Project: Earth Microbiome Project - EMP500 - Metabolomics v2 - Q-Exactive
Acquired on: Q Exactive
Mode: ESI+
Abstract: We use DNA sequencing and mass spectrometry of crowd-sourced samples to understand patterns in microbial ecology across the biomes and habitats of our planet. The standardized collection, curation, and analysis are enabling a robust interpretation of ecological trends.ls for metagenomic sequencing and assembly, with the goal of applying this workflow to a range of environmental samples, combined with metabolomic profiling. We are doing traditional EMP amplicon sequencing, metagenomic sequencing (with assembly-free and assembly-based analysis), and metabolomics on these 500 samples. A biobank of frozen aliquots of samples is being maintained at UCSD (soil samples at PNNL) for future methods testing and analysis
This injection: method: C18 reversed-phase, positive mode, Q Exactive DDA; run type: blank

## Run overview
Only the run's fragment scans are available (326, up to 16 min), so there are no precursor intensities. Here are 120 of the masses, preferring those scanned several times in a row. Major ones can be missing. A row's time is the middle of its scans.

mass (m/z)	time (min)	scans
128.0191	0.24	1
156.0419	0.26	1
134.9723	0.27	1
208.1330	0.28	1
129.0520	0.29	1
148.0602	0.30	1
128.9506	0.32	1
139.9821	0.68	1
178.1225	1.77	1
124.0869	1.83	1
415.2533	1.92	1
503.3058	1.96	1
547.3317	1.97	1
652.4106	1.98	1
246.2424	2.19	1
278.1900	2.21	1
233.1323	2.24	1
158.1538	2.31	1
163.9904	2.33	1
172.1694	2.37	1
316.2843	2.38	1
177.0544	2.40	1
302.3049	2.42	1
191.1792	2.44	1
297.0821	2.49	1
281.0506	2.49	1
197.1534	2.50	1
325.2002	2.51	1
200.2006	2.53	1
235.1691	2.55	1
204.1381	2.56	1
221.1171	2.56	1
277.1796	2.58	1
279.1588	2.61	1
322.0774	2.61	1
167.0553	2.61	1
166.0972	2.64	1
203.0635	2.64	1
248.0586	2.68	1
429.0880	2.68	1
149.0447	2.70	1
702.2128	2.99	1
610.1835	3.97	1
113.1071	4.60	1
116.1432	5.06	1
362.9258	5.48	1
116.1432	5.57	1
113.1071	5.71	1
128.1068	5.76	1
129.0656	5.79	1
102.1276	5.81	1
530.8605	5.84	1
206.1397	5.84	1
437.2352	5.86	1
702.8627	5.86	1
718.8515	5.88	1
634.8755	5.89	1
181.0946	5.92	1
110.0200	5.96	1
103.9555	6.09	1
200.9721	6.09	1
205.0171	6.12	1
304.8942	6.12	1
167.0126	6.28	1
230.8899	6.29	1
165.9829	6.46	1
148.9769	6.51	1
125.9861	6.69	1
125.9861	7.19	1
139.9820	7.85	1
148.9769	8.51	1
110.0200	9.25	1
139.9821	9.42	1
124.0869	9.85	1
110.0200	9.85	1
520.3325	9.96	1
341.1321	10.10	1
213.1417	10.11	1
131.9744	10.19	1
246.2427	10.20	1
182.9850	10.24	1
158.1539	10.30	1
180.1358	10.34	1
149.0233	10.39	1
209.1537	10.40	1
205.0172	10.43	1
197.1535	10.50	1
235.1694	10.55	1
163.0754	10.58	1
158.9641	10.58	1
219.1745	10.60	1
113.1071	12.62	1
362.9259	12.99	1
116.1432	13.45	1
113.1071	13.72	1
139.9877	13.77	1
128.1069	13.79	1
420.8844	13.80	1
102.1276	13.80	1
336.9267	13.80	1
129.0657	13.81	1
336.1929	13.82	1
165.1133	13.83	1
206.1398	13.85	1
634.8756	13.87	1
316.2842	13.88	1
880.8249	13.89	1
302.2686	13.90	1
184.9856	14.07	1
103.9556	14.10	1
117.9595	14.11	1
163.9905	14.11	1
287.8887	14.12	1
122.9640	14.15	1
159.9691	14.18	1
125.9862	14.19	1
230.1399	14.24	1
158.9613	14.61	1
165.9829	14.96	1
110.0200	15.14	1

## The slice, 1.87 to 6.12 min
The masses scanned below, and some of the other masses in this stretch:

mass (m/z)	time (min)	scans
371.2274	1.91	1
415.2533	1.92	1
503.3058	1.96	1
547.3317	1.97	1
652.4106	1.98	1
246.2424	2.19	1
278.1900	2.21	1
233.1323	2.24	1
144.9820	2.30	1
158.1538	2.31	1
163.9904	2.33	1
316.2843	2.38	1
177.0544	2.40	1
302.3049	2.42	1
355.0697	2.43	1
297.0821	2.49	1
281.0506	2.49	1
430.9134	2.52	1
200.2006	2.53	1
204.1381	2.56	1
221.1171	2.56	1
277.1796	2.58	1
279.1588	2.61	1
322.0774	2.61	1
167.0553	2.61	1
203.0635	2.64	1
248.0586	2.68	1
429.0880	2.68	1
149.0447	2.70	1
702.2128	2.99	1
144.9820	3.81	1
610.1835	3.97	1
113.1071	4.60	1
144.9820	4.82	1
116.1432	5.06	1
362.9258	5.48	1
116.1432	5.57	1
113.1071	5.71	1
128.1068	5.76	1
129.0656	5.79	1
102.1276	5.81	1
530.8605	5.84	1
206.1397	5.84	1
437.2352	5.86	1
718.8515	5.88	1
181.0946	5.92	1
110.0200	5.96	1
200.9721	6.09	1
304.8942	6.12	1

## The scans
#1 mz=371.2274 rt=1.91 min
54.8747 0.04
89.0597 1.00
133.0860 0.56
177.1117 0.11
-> Best structure, with high confidence: Octaethylene glycol, OCCOCCOCCOCCOCCOCCOCCOCCO (C16H34O9, [M+H]+).
Annotated peaks: 177.1117 C8H17O4+ (loss of C8H18O5) | 133.0860 C6H13O3+ | 89.0597 C4H9O2+
Possible structures for C16H34O9 [M+H]+ (probability): Octaethylene glycol, OCCOCCOCCOCCOCCOCCOCCOCCO (92%) | not listed (8%)

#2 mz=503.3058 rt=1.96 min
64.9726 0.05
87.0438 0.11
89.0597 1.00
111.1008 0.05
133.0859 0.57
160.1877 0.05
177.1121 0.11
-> [M+H]+ of C22H46O12, probably undecaethylene glycol, OCCOCCOCCOCCOCCOCCOCCOCCOCCOCCOCCO.
Annotated peaks: 177.1121 C8H17O4+ | 133.0859 C6H13O3+ | 89.0597 C4H9O2+ | 87.0438 C4H7O2+
Possible structures for C22H46O12 [M+H]+ (probability): undecaethylene glycol, OCCOCCOCCOCCOCCOCCOCCOCCOCCOCCOCCO (86%) | not listed (14%)

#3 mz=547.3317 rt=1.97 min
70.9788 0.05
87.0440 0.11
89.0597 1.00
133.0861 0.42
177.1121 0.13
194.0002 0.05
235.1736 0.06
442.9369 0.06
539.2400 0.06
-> Tentatively dodecaethylene glycol, OCCOCCOCCOCCOCCOCCOCCOCCOCCOCCOCCOCCO (C24H50O13, [M+H]+).
Annotated peaks: 177.1121 C8H17O4+ | 133.0861 C6H13O3+ | 89.0597 C4H9O2+ | 87.0440 C4H7O2+
Possible structures for C24H50O13 [M+H]+ (probability): dodecaethylene glycol, OCCOCCOCCOCCOCCOCCOCCOCCOCCOCCOCCOCCO (62%) | not listed (38%)

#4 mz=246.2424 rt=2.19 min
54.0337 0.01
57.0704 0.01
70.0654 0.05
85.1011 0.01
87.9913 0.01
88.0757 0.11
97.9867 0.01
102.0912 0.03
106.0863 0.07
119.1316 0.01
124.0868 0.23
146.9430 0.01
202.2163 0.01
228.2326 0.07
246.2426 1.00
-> Ion formula C14H32NO2+; adduct and structure open. Likely class: Fatty Acyls.
Annotated peaks: 246.2426 C14H32NO2+ (precursor) | 228.2326 C14H30NO+ (loss of H2O) | 202.2163 C12H28NO+ (loss of C2H4O) | 85.1011 C6H13+ (loss of C8H19NO2) | 57.0704 C4H9+ (loss of C10H23NO2)

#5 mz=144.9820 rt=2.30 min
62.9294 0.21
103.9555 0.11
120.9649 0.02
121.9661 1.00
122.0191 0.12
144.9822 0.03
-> Likely inorganic or metal-containing ion.

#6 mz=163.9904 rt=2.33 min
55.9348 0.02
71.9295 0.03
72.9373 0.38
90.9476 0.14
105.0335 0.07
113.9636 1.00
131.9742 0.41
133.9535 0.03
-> Likely inorganic or metal-containing ion.

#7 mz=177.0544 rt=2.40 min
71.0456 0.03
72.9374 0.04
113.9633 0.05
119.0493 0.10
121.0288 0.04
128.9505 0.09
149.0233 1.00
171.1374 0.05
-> [M+H-H2O]+ of C10H10O4, probably Monoethyl phthalate, CCOC(=O)c1ccccc1C(=O)O.
Annotated peaks: 149.0233 C8H5O3+ (loss of C2H4) | 121.0288 C7H5O2+ (loss of C3H4O) | 119.0493 C8H7O+ (loss of C2H2O2)
Possible structures for C10H10O4 [M+H-H2O]+ (probability): Monoethyl phthalate, CCOC(=O)c1ccccc1C(=O)O (73%) | not listed (27%)

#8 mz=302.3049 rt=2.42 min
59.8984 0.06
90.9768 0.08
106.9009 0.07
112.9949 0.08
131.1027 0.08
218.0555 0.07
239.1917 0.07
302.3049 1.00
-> Ion formula probably C18H40NO2+.

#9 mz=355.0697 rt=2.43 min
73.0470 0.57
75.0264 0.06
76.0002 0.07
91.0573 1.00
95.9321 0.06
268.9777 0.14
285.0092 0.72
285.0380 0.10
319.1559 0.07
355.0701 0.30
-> Likely siloxane background ion.

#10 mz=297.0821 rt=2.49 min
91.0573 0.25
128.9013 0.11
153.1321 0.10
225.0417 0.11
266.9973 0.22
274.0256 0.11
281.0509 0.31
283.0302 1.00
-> Reads as iron adduct ion (FeC10H25O4S+).

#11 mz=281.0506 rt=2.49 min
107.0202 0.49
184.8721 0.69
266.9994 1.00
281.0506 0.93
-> Likely siloxane background ion. A better scan would help confirm this.

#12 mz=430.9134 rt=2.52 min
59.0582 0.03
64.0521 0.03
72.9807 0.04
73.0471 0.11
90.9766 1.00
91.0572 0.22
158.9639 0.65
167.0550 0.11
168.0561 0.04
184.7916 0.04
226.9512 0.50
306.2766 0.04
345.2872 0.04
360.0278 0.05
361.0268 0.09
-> Likely salt cluster ion.

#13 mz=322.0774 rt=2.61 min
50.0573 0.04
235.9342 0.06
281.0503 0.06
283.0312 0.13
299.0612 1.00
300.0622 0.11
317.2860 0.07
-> Likely siloxane background ion.

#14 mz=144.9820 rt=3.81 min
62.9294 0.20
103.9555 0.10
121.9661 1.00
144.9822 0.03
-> Likely inorganic or metal-containing ion.

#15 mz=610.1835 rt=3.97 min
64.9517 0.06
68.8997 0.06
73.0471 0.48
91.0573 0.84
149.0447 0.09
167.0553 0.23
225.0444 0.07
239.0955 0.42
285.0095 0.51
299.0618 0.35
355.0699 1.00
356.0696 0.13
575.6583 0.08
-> Likely siloxane background ion.

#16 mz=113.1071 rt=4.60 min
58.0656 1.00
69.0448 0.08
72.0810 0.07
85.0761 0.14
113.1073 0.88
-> Ion C6H13N2+, likely [M+H]+ of C6H12N2; structure open.
Annotated peaks: 113.1073 C6H13N2+ (precursor) | 85.0761 C4H9N2+ (loss of C2H4) | 72.0810 C4H10N+ (loss of C2H3N) | 69.0448 C3H5N2+ (loss of C3H8) | 58.0656 C3H8N+ (loss of C3H5N)
Possible structures for C6H13N2 [M]+ (probability): cyanomethyl-ethyl-dimethylazanium, CC[N+](C)(C)CC#N (15%) | not listed (85%)

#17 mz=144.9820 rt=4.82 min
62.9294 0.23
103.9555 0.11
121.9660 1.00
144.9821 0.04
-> Likely inorganic or metal-containing ion.

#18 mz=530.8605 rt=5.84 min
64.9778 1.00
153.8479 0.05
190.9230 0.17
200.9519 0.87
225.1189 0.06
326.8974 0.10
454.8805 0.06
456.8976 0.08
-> Likely inorganic or metal-containing ion.

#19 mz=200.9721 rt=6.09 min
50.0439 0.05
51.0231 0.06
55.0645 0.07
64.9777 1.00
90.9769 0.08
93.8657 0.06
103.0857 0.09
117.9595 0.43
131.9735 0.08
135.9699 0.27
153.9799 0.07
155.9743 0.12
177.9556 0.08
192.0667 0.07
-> Likely inorganic or metal-containing ion.

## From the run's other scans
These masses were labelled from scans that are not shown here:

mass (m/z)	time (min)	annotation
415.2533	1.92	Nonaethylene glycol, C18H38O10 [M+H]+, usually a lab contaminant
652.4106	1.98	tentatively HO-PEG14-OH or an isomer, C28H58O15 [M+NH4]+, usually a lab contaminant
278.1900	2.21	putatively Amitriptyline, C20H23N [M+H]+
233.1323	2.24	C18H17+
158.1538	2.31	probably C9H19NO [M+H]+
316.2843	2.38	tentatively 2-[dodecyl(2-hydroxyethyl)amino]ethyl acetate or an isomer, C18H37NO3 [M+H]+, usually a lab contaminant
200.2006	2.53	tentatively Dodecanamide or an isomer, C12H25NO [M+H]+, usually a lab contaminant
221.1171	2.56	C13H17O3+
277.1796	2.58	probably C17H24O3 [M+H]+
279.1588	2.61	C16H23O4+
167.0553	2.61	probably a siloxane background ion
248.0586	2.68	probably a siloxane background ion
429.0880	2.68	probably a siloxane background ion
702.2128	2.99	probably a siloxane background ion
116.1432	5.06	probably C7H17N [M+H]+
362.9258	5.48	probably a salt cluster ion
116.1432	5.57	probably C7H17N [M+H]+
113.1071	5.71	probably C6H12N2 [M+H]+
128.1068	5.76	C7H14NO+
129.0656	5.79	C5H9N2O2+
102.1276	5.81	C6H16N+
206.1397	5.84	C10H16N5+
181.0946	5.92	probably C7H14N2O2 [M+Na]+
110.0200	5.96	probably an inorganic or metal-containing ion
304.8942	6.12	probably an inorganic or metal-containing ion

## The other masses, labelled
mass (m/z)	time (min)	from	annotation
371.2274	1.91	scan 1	Octaethylene glycol, C16H34O9 [M+H]+, usually a lab contaminant
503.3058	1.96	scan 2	likely undecaethylene glycol, C22H46O12 [M+H]+, usually a lab contaminant
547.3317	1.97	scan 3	tentatively dodecaethylene glycol, C24H50O13 [M+H]+, usually a lab contaminant
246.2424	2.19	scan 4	C14H32NO2+
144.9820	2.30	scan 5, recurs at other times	probably an inorganic or metal-containing ion (perhaps background, or a peak's tail)
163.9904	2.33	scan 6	probably an inorganic or metal-containing ion
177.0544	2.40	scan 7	likely Monoethyl phthalate, C10H10O4 [M+H-H2O]+, usually a lab contaminant
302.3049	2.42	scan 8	tentatively C18H40NO2+
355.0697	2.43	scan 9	probably a siloxane background ion
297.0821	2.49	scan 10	probably an iron adduct ion
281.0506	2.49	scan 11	probably a siloxane background ion
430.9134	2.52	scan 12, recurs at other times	probably a salt cluster ion (perhaps background, or a peak's tail)
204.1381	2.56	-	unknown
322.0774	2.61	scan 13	probably a siloxane background ion
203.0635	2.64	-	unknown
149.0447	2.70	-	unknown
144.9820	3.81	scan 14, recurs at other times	probably an inorganic or metal-containing ion (perhaps background, or a peak's tail)
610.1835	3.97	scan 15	probably a siloxane background ion
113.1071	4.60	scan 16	probably C6H12N2 [M+H]+
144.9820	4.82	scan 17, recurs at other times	probably an inorganic or metal-containing ion (perhaps background, or a peak's tail)
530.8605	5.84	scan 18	probably an inorganic or metal-containing ion
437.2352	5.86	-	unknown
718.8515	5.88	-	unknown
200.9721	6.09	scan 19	probably an inorganic or metal-containing ion